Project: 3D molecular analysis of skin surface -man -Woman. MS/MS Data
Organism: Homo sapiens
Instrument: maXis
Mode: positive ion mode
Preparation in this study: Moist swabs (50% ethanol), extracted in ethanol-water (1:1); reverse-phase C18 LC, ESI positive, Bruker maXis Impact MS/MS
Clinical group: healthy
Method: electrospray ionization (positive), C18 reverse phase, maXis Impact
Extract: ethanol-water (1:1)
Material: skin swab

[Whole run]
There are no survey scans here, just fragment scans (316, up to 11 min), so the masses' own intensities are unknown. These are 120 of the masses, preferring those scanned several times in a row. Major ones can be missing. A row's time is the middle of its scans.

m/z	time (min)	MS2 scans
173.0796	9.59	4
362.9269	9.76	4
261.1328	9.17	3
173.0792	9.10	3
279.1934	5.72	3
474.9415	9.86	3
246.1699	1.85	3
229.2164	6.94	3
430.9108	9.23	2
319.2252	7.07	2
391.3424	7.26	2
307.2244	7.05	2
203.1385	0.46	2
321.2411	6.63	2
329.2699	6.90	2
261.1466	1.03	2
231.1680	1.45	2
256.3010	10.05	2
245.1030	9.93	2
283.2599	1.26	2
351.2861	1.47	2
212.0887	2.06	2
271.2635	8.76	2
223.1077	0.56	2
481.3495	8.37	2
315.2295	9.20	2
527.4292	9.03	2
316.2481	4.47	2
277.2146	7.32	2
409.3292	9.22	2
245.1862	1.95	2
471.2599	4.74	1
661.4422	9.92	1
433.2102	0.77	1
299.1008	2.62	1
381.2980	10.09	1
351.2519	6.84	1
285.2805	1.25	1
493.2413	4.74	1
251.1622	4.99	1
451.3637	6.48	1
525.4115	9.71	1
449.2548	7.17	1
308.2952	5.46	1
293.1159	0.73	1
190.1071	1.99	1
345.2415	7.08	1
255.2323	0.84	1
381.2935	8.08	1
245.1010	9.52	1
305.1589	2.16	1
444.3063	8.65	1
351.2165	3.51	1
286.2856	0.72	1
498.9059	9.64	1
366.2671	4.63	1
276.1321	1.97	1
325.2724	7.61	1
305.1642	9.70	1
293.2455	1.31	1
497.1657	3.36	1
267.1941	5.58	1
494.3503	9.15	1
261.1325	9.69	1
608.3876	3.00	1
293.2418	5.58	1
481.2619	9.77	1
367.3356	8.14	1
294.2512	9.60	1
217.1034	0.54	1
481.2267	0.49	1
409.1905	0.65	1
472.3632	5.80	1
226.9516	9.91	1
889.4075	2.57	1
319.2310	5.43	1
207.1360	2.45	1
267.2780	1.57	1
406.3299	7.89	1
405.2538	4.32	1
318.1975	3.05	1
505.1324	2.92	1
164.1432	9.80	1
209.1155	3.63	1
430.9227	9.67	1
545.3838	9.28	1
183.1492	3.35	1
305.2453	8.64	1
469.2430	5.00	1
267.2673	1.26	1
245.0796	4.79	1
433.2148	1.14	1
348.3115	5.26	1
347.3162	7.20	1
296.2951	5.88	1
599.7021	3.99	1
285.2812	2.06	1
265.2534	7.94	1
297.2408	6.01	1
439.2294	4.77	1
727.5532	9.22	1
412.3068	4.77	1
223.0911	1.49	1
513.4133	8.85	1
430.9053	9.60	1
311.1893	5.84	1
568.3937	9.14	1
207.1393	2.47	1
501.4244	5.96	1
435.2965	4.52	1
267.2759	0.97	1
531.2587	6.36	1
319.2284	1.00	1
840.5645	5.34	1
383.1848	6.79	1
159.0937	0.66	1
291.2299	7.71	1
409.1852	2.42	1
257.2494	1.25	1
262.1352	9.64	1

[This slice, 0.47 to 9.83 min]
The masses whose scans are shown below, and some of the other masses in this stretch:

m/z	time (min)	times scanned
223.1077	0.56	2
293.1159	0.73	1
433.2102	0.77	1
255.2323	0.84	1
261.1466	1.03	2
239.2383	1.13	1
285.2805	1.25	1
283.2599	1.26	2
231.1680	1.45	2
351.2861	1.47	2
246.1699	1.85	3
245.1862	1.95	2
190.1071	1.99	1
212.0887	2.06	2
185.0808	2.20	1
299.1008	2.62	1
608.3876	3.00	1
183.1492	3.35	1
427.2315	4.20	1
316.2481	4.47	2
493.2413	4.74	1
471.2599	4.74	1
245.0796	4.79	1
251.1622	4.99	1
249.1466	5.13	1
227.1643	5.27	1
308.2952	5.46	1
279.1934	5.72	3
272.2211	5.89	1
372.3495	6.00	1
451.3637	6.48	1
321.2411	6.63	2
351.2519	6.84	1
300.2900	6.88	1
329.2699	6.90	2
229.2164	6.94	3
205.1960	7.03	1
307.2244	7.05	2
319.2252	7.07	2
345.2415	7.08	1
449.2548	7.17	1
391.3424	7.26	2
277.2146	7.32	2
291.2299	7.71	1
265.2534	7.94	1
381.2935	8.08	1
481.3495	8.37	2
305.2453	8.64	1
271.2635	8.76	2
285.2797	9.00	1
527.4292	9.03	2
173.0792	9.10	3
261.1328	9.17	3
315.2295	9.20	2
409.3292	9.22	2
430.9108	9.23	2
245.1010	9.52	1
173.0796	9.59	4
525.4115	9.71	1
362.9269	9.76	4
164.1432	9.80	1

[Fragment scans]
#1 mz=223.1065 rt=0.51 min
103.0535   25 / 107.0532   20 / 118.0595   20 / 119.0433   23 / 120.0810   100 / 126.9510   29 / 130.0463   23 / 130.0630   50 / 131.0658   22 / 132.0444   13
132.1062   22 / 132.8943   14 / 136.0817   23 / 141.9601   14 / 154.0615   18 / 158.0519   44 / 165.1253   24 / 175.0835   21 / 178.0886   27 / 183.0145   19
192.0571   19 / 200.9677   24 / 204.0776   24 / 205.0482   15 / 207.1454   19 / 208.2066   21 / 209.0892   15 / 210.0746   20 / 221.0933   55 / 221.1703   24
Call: Composition C11H15N2O3+; not identified further. A better scan would help confirm this. Much of the strong signal is not assigned to this ion.

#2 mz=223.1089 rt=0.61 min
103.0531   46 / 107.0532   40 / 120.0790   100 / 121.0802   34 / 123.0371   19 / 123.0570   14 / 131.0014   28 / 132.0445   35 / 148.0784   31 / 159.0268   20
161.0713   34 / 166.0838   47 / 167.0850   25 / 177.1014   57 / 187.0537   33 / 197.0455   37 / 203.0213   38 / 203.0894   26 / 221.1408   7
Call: Likely formula C11H14N2O3 ([M+H]+, ion C11H15N2O3+). Much of the strong signal is not assigned to this ion.

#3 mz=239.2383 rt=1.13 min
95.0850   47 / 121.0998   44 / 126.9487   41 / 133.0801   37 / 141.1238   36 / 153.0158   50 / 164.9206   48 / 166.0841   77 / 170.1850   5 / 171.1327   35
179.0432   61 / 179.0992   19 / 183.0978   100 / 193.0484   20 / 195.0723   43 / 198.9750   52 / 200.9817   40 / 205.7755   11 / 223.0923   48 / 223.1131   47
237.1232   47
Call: Ion formula probably C16H31O+. Much of the strong signal is not assigned to this ion.

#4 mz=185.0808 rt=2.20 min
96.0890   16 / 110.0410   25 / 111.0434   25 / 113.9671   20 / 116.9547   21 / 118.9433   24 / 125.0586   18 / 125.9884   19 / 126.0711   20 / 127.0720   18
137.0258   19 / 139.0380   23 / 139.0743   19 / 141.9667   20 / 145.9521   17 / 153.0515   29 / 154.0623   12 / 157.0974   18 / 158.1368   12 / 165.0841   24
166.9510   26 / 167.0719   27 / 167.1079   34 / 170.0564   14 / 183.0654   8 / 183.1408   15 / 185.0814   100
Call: Ion formula probably C9H13O4+. Much of the strong signal is not assigned to this ion.

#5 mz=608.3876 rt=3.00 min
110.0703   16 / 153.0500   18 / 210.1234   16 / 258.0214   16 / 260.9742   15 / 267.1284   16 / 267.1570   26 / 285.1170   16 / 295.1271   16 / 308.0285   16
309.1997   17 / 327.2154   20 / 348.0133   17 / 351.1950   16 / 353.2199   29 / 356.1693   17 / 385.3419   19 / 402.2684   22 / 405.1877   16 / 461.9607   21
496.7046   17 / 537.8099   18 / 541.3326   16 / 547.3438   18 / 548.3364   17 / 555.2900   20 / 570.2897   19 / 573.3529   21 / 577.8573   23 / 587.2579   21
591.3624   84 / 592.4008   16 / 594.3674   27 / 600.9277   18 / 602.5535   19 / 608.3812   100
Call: Ion formula probably C26H58NO14+. Another ion of the same compound would help confirm this.

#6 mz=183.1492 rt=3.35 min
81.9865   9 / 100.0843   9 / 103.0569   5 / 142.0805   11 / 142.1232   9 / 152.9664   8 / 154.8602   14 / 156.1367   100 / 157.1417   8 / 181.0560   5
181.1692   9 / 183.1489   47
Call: Composition C10H19N2O+; not identified further. A better scan would help confirm this. Much of the strong signal is not assigned to this ion.

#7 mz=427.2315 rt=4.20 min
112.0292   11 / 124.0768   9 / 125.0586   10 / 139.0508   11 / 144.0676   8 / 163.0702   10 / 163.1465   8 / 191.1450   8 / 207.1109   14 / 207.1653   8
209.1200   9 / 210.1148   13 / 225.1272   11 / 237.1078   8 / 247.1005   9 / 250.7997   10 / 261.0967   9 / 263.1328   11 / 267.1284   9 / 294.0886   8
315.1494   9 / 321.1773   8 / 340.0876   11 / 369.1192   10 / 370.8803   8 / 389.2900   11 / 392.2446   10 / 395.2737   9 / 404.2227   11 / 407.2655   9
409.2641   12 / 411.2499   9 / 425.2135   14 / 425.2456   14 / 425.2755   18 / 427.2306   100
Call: Ion formula probably C20H36NaO8+. Another ion of the same compound would help confirm this.

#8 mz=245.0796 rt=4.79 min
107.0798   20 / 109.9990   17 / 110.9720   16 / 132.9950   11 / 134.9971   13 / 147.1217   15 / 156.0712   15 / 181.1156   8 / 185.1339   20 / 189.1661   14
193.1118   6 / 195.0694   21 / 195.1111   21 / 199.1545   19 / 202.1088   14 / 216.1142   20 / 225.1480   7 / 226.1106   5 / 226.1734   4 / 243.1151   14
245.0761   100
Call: Ion formula probably C12H14NaO4+. Another ion of the same compound would help confirm this. Much of the strong signal is not assigned to this ion.

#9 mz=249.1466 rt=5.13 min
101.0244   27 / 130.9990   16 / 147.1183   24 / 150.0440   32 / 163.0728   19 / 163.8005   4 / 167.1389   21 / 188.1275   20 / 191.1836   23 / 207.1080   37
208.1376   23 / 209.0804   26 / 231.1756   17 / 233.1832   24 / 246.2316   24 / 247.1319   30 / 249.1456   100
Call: Ion formula probably C13H22NaO3+. Another ion of the same compound would help confirm this.

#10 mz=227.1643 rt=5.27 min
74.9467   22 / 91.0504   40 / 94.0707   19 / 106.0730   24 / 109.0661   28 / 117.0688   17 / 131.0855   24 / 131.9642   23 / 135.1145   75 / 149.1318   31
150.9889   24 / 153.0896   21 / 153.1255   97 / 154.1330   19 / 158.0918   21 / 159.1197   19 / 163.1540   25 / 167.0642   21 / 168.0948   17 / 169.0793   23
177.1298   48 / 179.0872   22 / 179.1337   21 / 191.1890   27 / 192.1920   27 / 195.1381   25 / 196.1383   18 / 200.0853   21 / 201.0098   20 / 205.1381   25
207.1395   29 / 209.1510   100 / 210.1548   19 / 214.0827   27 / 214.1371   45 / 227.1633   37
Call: Ion formula probably C13H23O3+. Much of the strong signal is not assigned to this ion.

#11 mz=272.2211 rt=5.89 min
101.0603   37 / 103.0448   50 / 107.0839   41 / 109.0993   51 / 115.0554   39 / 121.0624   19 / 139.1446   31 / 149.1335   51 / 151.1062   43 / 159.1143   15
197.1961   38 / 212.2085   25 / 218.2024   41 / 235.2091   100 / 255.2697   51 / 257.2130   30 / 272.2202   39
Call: Ion formula probably C15H30NO3+. A better scan would help confirm this. Much of the strong signal is not assigned to this ion.

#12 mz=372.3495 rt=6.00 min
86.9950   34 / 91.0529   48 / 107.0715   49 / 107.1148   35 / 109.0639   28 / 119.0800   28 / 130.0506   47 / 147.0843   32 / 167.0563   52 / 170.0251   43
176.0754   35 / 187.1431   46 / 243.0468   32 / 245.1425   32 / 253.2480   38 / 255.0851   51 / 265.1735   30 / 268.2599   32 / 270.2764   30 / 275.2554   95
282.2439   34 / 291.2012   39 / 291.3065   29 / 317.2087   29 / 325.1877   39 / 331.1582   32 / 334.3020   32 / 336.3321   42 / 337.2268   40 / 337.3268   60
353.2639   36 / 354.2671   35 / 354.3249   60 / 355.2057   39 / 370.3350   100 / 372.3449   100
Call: Ion formula probably C22H46NO3+. A better scan would help confirm this. Much of the strong signal is not assigned to this ion.

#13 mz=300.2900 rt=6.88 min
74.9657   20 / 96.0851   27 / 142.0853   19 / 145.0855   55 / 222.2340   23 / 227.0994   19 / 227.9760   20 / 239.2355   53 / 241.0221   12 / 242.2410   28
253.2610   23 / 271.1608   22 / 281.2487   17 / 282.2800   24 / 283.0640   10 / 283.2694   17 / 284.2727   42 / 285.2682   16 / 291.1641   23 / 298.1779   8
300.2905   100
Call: Ion formula probably C18H38NO2+.

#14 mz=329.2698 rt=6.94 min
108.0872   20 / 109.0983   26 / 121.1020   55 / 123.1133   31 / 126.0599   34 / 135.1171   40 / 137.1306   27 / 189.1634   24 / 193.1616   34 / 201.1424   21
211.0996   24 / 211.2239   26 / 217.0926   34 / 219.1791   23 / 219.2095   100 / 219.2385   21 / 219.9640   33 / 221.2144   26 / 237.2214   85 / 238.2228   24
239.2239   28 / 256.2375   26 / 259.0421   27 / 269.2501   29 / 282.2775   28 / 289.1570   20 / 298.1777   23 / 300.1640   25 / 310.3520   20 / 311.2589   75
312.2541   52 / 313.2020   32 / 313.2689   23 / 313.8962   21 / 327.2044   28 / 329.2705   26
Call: Ion formula probably C19H37O4+. Much of the strong signal is not assigned to this ion.

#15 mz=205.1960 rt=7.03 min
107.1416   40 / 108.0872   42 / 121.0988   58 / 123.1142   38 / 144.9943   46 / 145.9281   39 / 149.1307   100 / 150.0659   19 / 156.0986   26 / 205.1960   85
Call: Ion formula probably C15H25+. Much of the strong signal is not assigned to this ion.

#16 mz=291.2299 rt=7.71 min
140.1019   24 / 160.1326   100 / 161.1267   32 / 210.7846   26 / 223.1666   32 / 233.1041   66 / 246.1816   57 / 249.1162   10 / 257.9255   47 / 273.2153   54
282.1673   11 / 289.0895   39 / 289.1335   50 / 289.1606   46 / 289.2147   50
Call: Ion formula probably C17H32NaO2+. Another ion of the same compound would help confirm this. Much of the strong signal is not assigned to this ion.

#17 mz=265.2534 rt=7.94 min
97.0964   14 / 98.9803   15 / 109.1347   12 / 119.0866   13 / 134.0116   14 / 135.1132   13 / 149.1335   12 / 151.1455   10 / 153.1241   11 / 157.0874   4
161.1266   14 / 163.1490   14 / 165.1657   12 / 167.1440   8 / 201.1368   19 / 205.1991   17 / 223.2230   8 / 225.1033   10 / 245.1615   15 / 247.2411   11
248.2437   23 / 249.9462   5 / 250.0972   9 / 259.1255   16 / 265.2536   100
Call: Ion formula probably C18H33O+. A better scan would help confirm this. Much of the strong signal is not assigned to this ion.

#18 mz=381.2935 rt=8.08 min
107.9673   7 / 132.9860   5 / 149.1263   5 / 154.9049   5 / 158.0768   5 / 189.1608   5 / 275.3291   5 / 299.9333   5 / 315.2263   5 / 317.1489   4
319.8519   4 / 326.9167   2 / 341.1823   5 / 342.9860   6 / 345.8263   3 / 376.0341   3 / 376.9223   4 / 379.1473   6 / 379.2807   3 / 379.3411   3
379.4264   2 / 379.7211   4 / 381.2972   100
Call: Composition C21H42NaO4+; not identified further. Another ion of the same compound would help confirm this.

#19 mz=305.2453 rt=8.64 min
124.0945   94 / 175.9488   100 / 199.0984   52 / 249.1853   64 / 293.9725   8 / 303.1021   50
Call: Composition C18H34NaO2+; not identified further. Another ion of the same compound would help confirm this. Much of the strong signal is not assigned to this ion.

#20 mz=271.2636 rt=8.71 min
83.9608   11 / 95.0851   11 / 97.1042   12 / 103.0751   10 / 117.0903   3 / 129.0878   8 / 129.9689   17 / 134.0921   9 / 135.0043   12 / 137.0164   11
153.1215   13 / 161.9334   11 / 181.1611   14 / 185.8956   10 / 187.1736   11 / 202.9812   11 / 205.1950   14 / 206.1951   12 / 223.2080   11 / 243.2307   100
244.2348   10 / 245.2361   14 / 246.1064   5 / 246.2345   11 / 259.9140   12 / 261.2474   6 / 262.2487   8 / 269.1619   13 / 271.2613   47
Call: Ion formula probably C17H35O2+. Much of the strong signal is not assigned to this ion.

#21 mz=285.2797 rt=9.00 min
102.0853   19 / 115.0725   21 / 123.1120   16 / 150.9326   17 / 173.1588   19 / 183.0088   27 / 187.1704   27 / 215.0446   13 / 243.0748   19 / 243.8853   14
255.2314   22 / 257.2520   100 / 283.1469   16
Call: Ion formula probably C18H37O2+. A better scan would help confirm this. Much of the strong signal is not assigned to this ion.

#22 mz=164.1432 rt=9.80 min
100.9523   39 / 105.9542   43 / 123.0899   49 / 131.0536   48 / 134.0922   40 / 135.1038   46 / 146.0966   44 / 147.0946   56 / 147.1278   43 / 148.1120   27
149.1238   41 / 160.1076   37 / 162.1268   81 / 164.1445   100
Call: Ion formula probably C11H18N+. The call may need more than this one scan. Much of the strong signal is not assigned to this ion.

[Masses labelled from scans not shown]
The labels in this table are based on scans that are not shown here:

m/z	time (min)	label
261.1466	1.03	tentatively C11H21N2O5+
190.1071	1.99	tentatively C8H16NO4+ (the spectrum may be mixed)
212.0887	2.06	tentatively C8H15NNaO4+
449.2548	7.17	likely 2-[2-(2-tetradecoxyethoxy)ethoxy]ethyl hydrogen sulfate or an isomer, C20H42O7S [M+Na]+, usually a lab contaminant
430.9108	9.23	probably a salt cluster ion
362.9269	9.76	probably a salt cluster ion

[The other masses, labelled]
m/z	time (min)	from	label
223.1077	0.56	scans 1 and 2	probably C11H14N2O3 [M+H]+ (the spectrum may be mixed)
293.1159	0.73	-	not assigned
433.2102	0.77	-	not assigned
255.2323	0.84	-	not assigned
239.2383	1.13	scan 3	tentatively C16H31O+ (the spectrum may be mixed)
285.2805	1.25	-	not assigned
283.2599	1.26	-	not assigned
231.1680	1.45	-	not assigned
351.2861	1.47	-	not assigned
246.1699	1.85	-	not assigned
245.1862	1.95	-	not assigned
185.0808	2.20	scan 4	tentatively C9H13O4+ (the spectrum may be mixed)
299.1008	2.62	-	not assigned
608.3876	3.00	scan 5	tentatively C26H58NO14+
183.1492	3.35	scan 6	probably C10H19N2O+ (the spectrum may be mixed)
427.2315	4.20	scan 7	tentatively C20H36NaO8+
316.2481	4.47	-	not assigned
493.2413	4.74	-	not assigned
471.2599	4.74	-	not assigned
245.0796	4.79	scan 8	tentatively C12H14NaO4+ (the spectrum may be mixed)
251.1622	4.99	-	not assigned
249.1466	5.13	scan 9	tentatively C13H22NaO3+
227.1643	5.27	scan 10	tentatively C13H23O3+ (the spectrum may be mixed)
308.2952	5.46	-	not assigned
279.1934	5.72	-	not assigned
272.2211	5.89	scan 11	tentatively C15H30NO3+ (the spectrum may be mixed)
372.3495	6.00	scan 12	tentatively C22H46NO3+ (the spectrum may be mixed)
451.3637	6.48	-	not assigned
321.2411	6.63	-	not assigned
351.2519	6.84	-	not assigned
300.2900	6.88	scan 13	tentatively C18H38NO2+
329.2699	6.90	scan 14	tentatively C19H37O4+ (the spectrum may be mixed)
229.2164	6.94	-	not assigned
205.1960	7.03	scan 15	tentatively C15H25+ (the spectrum may be mixed)
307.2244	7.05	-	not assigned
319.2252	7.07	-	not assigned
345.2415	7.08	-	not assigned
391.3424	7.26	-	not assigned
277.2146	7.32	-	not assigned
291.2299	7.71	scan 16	tentatively C17H32NaO2+ (the spectrum may be mixed)
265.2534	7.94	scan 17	tentatively C18H33O+ (the spectrum may be mixed)
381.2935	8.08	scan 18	probably C21H42NaO4+
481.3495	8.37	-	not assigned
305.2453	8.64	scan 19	probably C18H34NaO2+ (the spectrum may be mixed)
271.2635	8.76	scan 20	tentatively C17H35O2+ (the spectrum may be mixed)
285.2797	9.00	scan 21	tentatively C18H37O2+ (the spectrum may be mixed)
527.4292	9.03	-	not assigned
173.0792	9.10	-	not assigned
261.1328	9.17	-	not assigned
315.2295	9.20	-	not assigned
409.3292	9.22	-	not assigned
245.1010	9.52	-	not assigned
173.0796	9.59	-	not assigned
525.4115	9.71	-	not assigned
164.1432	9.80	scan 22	tentatively C11H18N+ (the spectrum may be mixed)